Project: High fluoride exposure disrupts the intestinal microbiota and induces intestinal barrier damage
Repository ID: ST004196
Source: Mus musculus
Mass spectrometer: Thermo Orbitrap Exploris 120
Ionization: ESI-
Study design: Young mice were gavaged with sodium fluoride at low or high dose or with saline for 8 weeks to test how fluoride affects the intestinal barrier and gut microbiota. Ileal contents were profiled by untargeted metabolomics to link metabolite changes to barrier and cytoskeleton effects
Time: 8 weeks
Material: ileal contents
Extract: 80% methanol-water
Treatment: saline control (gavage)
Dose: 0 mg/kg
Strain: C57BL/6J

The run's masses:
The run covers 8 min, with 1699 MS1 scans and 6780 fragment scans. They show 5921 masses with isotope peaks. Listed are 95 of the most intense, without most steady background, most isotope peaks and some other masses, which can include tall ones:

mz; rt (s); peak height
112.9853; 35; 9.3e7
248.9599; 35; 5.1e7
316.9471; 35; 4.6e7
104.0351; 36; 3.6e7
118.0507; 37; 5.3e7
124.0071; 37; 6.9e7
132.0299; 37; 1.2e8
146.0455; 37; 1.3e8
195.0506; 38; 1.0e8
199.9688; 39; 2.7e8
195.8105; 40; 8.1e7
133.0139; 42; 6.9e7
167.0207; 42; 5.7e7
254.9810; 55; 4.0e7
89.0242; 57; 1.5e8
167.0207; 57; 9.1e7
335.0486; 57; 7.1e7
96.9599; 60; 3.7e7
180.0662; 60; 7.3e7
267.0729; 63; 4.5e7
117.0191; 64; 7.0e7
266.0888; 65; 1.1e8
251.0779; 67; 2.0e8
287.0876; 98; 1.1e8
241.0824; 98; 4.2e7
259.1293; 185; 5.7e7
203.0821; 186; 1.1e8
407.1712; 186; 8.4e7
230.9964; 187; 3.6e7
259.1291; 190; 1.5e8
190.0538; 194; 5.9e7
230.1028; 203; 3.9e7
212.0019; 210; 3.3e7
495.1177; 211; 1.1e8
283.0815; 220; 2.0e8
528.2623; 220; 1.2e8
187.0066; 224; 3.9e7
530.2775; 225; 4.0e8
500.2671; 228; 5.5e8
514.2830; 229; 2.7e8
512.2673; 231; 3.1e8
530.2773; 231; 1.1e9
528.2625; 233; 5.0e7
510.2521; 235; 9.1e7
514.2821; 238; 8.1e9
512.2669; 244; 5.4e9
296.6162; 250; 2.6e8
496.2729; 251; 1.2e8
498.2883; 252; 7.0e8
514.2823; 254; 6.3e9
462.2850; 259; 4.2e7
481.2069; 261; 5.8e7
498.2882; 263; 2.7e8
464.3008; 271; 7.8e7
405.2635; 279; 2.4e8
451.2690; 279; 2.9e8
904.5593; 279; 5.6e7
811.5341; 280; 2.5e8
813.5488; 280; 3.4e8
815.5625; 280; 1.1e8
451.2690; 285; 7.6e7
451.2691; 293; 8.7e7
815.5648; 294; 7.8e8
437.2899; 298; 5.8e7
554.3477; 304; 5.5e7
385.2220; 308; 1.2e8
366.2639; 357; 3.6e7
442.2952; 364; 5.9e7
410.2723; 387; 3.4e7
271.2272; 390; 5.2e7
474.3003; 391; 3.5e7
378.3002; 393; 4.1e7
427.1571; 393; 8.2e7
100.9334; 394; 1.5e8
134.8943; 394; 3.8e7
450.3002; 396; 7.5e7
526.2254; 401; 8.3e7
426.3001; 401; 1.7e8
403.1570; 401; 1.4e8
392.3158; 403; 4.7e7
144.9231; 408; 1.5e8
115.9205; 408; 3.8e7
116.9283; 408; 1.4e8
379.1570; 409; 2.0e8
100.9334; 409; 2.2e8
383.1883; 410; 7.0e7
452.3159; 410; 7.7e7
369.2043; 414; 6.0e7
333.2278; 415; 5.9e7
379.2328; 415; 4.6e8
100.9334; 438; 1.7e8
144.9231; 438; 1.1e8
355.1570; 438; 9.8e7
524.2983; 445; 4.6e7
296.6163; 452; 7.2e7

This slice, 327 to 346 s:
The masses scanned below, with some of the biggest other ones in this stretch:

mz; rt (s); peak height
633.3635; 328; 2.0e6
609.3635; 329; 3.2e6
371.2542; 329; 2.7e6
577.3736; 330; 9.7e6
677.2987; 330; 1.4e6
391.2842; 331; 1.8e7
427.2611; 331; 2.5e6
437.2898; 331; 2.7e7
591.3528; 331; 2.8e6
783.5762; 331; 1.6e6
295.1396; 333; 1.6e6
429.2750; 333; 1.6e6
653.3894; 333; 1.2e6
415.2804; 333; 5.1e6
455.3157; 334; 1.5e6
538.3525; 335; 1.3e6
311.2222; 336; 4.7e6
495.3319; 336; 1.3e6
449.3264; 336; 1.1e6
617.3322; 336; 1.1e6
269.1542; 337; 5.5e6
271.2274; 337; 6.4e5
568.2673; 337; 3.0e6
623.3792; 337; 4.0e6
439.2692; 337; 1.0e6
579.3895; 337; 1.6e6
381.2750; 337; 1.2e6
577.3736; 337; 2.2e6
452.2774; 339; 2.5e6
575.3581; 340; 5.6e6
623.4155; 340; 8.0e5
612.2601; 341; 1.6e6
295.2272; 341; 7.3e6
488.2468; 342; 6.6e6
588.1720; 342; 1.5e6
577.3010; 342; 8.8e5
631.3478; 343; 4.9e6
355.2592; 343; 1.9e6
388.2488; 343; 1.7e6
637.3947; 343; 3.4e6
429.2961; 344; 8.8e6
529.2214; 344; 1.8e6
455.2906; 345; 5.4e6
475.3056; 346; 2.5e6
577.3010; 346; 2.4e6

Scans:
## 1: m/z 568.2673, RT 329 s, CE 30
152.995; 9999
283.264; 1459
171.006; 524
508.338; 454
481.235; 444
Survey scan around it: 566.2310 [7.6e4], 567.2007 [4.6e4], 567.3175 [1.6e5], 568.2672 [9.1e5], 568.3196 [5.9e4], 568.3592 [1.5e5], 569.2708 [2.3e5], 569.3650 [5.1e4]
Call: Tentatively the lipid LPS 22:6 (C28H44NO9P, [M-H]-).
Peak assignments: m/z 481.235 C25H38O7P- loss of C3H5NO2 | m/z 283.264 C18H35O2- | m/z 171.006 C3H8O6P- | m/z 152.995 C3H6O5P-

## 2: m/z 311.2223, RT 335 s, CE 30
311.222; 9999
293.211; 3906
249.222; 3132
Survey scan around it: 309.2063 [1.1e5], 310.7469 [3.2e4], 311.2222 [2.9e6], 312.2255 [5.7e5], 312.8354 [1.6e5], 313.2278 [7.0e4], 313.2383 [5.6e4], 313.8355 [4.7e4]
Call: Ion formula C18H31O4-; adduct and structure open. Class: Fatty Acyls.
Peak assignments: m/z 311.222 C18H31O4- precursor | m/z 293.211 C18H29O3- loss of H2O | m/z 249.222 C17H29O- loss of CH2O3

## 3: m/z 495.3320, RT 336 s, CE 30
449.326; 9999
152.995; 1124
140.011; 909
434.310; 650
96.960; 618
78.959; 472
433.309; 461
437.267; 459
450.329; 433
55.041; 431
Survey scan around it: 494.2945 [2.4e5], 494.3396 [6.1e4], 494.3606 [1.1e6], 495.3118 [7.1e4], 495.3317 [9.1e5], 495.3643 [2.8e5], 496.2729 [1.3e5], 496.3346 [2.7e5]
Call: Ion formula C28H47O7-; adduct and structure open. Class: Steroids and steroid derivatives.
Peak assignments: m/z 449.326 C27H45O5- loss of CH2O2

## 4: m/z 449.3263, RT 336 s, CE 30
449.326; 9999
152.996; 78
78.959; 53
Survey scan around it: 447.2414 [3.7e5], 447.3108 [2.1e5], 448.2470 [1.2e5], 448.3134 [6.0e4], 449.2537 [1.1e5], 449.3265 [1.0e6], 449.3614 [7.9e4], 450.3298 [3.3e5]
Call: Ion formula C27H45O5-; adduct and structure open. Possibly formed in the source.

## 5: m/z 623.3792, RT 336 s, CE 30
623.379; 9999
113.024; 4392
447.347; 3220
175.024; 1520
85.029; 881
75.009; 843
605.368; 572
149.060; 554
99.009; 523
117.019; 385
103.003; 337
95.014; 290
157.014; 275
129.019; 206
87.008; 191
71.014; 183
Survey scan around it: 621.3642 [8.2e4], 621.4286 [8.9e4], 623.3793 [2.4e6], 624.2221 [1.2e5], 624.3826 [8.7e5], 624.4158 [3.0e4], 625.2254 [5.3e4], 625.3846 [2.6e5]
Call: Ion formula C34H55O10-; adduct and structure open.
Peak assignments: m/z 623.379 C34H55O10- precursor | m/z 605.368 C34H53O9- loss of H2O | m/z 447.347 C28H47O4- | m/z 175.024 C6H7O6- | m/z 157.014 C6H5O5- | m/z 149.060 C9H9O2- | m/z 129.019 C5H5O4- | m/z 117.019 C4H5O4- | m/z 113.024 C5H5O3- | m/z 103.003 C3H3O4- | m/z 99.009 C4H3O3- | m/z 95.014 C5H3O2- | m/z 87.008 C3H3O3- | m/z 85.029 C4H5O2- | m/z 75.009 C2H3O3- | m/z 71.014 C3H3O2-

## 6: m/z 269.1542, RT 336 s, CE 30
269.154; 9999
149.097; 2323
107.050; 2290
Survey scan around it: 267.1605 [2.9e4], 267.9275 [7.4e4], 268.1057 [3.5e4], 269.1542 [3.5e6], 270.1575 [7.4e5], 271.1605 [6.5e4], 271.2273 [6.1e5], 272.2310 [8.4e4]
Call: C18H21O2-; most likely C18H22O2 as [M-H]-. No structure assigned. Class: Benzene and substituted derivatives.
Peak assignments: m/z 269.154 C18H21O2- precursor | m/z 149.097 C10H13O- | m/z 107.050 C7H7O-

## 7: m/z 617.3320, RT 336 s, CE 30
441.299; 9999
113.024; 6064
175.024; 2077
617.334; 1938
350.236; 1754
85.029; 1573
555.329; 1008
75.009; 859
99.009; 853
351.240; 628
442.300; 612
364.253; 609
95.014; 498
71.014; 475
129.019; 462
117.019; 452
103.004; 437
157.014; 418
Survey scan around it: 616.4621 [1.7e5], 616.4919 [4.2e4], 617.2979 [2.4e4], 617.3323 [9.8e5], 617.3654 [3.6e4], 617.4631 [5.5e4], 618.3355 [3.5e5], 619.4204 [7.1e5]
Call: Ion formula C34H49O10-; adduct and structure open.
Peak assignments: m/z 617.334 C34H49O10- precursor | m/z 441.299 C28H41O4- | m/z 175.024 C6H7O6- | m/z 157.014 C6H5O5- | m/z 129.019 C5H5O4- | m/z 117.019 C4H5O4- | m/z 113.024 C5H5O3- | m/z 103.004 C3H3O4- | m/z 99.009 C4H3O3- | m/z 95.014 C5H3O2- | m/z 85.029 C4H5O2- | m/z 75.009 C2H3O3- | m/z 71.014 C3H3O2-

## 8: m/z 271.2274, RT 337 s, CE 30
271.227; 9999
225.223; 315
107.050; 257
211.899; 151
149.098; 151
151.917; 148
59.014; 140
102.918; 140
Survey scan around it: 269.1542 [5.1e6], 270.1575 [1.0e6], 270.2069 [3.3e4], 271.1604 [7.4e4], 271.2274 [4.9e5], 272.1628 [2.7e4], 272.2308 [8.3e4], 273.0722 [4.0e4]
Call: Ion formula C16H31O3-; adduct and structure open. Class: Fatty Acyls. Possibly formed in the source.
Peak assignments: m/z 271.227 C16H31O3- precursor | m/z 225.223 C15H29O- loss of CH2O2 | m/z 107.050 C7H7O- | m/z 59.014 C2H3O2-

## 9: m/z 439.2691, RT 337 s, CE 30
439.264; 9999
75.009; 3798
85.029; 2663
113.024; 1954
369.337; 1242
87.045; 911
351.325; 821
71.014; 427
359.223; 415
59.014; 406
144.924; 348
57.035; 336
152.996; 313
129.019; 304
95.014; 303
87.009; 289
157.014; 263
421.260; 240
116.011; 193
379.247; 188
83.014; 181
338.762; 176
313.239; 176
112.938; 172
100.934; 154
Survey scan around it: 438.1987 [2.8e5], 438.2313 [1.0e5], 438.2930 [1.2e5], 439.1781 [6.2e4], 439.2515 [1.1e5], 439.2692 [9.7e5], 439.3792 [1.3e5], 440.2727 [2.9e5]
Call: Ranked ion formulas (unconfirmed): C24H39O7-, score 0.88. If C24H39O7-: fragments: 157.014 C6H5O5-, 129.019 C5H5O4-, 113.024 C5H5O3-, 95.014 C5H3O2-, 87.045 C4H7O2-, 87.009 C3H3O3-, 85.029 C4H5O2-, 83.014 C4H3O2-, 75.009 C2H3O3-, 71.014 C3H3O2-, 59.014 C2H3O2-, 57.035 C3H5O-.

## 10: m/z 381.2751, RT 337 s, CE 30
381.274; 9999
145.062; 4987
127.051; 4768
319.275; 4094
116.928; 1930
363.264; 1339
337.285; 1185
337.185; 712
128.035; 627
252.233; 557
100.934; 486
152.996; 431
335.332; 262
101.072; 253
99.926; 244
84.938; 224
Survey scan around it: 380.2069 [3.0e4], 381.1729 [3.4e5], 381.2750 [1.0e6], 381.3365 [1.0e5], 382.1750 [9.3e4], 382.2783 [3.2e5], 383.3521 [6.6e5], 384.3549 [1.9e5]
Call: Tentatively the lipid FA 16:1 amide of glutamine (C21H38N2O4, [M-H]-).
Peak assignments: m/z 381.274 C21H37N2O4- precursor | m/z 363.264 C21H35N2O3- loss of H2O | m/z 337.285 C20H37N2O2- loss of CO2 | m/z 319.275 C20H35N2O- loss of CH2O3 | m/z 252.233 C16H30NO- | m/z 145.062 C5H9N2O3- | m/z 128.035 C5H6NO3- | m/z 127.051 C5H7N2O2- | m/z 101.072 C4H9N2O-

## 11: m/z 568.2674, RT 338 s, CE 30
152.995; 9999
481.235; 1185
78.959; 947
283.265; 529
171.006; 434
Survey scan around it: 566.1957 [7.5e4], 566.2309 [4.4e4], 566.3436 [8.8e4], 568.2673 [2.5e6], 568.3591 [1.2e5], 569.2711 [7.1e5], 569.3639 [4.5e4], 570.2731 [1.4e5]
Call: Tentatively the lipid LPS 22:6 (C28H44NO9P, [M-H]-).
Peak assignments: m/z 481.235 C25H38O7P- loss of C3H5NO2 | m/z 171.006 C3H8O6P- | m/z 152.995 C3H6O5P- | m/z 78.959 O3P-

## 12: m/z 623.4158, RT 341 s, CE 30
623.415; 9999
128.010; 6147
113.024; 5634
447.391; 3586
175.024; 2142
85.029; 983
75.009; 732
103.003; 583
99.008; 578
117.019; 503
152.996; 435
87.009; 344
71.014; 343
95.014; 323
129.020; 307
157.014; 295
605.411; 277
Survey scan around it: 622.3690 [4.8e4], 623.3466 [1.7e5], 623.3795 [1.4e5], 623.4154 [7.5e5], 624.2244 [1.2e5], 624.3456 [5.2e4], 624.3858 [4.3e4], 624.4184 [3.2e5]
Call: C35H59O9-; most likely C35H60O9 as [M-H]-. No structure assigned.

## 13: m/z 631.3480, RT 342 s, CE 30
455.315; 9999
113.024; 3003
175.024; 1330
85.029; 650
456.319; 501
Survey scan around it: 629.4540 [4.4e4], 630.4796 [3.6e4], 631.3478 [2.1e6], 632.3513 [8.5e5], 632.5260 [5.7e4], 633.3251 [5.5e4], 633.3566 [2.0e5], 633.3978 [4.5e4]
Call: C35H51O10-; most likely C35H52O10 as [M-H]-. No structure assigned.
Peak assignments: m/z 455.315 C29H43O4- | m/z 175.024 C6H7O6- | m/z 113.024 C5H5O3- | m/z 85.029 C4H5O2-

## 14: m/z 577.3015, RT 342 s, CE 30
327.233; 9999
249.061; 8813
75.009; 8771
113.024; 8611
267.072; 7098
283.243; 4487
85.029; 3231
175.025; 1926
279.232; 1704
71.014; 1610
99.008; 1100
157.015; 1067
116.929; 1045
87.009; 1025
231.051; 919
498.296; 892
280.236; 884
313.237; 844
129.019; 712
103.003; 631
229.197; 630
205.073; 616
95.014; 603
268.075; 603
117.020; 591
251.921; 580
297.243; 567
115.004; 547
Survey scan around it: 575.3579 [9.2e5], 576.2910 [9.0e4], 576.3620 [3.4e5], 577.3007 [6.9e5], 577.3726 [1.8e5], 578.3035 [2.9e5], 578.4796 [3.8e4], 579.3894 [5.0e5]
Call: Ion formula C31H45O10-; adduct and structure open.
Peak assignments: m/z 327.233 C22H31O2- | m/z 313.237 C18H33O4- | m/z 297.243 C18H33O3- | m/z 283.243 C21H31- | m/z 279.232 C18H31O2- | m/z 267.072 C9H15O9- | m/z 249.061 C9H13O8- | m/z 231.051 C9H11O7- | m/z 229.197 C17H25- | m/z 175.025 C6H7O6- | m/z 157.015 C6H5O5- | m/z 129.019 C5H5O4- | m/z 117.020 C4H5O4- | m/z 115.004 C4H3O4- | m/z 113.024 C5H5O3- | m/z 103.003 C3H3O4- | m/z 99.008 C4H3O3- | m/z 95.014 C5H3O2- | m/z 87.009 C3H3O3- | m/z 85.029 C4H5O2- | m/z 75.009 C2H3O3- | m/z 71.014 C3H3O2-

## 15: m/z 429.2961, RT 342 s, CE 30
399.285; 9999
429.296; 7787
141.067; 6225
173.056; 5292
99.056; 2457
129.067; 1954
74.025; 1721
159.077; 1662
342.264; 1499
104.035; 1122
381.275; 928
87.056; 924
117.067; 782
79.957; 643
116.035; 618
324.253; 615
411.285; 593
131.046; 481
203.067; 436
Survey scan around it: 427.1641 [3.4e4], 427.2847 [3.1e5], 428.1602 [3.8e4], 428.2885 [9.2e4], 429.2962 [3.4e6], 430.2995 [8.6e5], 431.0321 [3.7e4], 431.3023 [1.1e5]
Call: C22H41N2O6-; most likely C22H42N2O6 as [M-H]-. No structure assigned. Class: Carboxylic acids and derivatives.
Peak assignments: m/z 429.296 C22H41N2O6- precursor | m/z 411.285 C22H39N2O5- loss of H2O | m/z 399.285 C21H39N2O5- loss of CH2O | m/z 381.275 C21H37N2O4- loss of CH4O2 | m/z 342.264 C19H36NO4- loss of C3H5NO2 | m/z 324.253 C19H34NO3- | m/z 203.067 C7H11N2O5- | m/z 173.056 C6H9N2O4- | m/z 159.077 C6H11N2O3- | m/z 141.067 C6H9N2O2- | m/z 131.046 C4H7N2O3- | m/z 129.067 C5H9N2O2- | m/z 117.067 C4H9N2O2- | m/z 116.035 C4H6NO3- | m/z 104.035 C3H6NO3- | m/z 99.056 C4H7N2O- | m/z 87.056 C3H7N2O- | m/z 74.025 C2H4NO2-
Chance of each structure for C22H42N2O6 [M-H]-: N-3-hydroxy-13-methyl-hexadecanoyl glycyl-serine, CC(C)CCCCCCCCCCCC(O)CC(=O)NCC(=O)NC(CO)C(=O)O, p=24% | CCCCCCCCCCCCCCC(O)CC(=O)NCC(=O)NC(CO)C(=O)O (in silico), p=8% | something else, p=68%

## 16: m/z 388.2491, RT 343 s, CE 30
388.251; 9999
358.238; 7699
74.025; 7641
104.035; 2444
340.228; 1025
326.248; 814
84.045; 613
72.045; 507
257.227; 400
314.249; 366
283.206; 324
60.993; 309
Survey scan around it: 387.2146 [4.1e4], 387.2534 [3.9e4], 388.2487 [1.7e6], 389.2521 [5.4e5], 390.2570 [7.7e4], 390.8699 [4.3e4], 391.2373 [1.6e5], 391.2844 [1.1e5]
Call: Ranked ion formulas (unconfirmed): C23H34NO4-, score 0.82. The first would be C23H35NO4 as [M-H]-. If C23H34NO4-: assigned product ions: 358.238 C22H32NO3-, 340.228 C22H30NO2-, 326.248 C22H32NO-, 314.249 C21H32NO-, 283.206 C20H27O-, 257.227 C19H29-, 104.035 C3H6NO3-, 84.045 C4H6NO-, 74.025 C2H4NO2-, 72.045 C3H6NO-, 60.993 CHO3-. Mass differences fit CH2O to 358.238.

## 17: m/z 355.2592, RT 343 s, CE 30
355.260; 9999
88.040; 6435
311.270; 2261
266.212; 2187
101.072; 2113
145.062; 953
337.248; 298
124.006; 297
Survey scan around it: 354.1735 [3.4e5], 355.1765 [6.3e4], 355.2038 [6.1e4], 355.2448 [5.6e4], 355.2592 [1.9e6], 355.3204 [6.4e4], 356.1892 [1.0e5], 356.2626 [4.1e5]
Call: Ion formula C19H35N2O4-; adduct and structure open. Class: Carboxylic acids and derivatives.
Peak assignments: m/z 355.260 C19H35N2O4- precursor | m/z 311.270 C18H35N2O2- loss of CO2 | m/z 266.212 C16H28NO2- loss of C3H7NO2 | m/z 145.062 C5H9N2O3- | m/z 101.072 C4H9N2O- | m/z 88.040 C3H6NO2-

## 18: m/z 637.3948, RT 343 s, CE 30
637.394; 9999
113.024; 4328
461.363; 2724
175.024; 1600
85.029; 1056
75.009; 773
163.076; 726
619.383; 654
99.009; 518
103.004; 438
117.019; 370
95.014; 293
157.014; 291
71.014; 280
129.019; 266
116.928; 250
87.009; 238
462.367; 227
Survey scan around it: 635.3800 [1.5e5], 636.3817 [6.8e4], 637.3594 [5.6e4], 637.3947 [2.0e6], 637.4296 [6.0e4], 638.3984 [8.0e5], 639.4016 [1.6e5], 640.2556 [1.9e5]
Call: Ion formula C35H57O10-; adduct and structure open.
Peak assignments: m/z 637.394 C35H57O10- precursor | m/z 619.383 C35H55O9- loss of H2O | m/z 461.363 C29H49O4- | m/z 175.024 C6H7O6- | m/z 163.076 C10H11O2- | m/z 157.014 C6H5O5- | m/z 129.019 C5H5O4- | m/z 117.019 C4H5O4- | m/z 113.024 C5H5O3- | m/z 103.004 C3H3O4- | m/z 99.009 C4H3O3- | m/z 95.014 C5H3O2- | m/z 87.009 C3H3O3- | m/z 85.029 C4H5O2- | m/z 75.009 C2H3O3- | m/z 71.014 C3H3O2-

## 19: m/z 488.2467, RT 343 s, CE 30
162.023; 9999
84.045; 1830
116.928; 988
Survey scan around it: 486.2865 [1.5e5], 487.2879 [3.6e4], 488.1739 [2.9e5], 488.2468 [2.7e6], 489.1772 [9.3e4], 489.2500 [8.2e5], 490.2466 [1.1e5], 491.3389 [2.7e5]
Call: C27H38NO5S-; most likely C27H39NO5S as [M-H]-. No structure assigned.
Peak assignments: m/z 162.023 C5H8NO3S- | m/z 84.045 C4H6NO-
Chance of each structure for C27H39NO5S [M-H]-: CCC=CCC=CCC=CCC=CCC=CCC=CC(CC(=O)O)SCC(NC(C)=O)C(=O)O (in silico), p=15% | CCC=CCC=CCC=CCC=CCC=CC=CC(CCC(=O)O)SCC(NC(C)=O)C(=O)O (in silico), p=3% | something else, p=82%

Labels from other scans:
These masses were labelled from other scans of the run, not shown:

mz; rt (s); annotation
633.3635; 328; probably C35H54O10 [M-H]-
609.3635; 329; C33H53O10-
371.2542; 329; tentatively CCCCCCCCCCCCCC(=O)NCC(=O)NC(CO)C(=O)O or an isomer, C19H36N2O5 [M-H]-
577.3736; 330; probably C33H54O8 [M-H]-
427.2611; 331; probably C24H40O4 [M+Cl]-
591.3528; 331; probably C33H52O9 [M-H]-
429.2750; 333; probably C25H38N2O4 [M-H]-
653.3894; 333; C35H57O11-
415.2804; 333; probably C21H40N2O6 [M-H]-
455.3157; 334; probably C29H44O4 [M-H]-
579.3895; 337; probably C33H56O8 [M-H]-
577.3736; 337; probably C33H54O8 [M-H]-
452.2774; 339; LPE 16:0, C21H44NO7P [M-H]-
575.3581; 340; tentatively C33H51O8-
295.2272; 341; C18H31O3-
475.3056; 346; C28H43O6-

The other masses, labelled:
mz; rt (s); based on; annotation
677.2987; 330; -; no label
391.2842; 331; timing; probably [M-H]- of the molecule that gives 427.2611 (C24H40O4)
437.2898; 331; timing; probably [M+HCOO]- of the molecule that gives 427.2611 (C24H40O4)
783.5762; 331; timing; probably [2M-H]- of the molecule that gives 427.2611 (C24H40O4)
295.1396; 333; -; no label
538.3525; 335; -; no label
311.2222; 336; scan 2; C18H31O4-
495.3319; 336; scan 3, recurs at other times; C28H47O7- (perhaps background, or a peak's tail)
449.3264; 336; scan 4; probably C27H45O5-
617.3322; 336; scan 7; C34H49O10-
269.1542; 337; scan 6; probably C18H22O2 [M-H]-
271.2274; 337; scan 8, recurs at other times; C16H31O3- (perhaps background, or a peak's tail)
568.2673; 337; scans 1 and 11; tentatively LPS 22:6, C28H44NO9P [M-H]-
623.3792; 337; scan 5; C34H55O10-
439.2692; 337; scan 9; no label
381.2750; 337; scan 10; tentatively FA 16:1 amide of glutamine, C21H38N2O4 [M-H]-
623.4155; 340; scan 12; probably C35H60O9 [M-H]-
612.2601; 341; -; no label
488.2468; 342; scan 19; probably C27H39NO5S [M-H]-
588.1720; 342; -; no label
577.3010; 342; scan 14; C31H45O10-
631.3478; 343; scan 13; probably C35H52O10 [M-H]-
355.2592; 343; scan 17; C19H35N2O4-
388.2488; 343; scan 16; no label
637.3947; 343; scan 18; C35H57O10-
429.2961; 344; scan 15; probably C22H42N2O6 [M-H]-
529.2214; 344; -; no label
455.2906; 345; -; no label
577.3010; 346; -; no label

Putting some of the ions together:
- At 331 s, 4 masses probably come from one molecule, C24H40O4: 427.2611 [M+Cl]-, 391.2842 [M-H]-, 437.2898 [M+HCOO]- and 783.5762 [2M-H]-.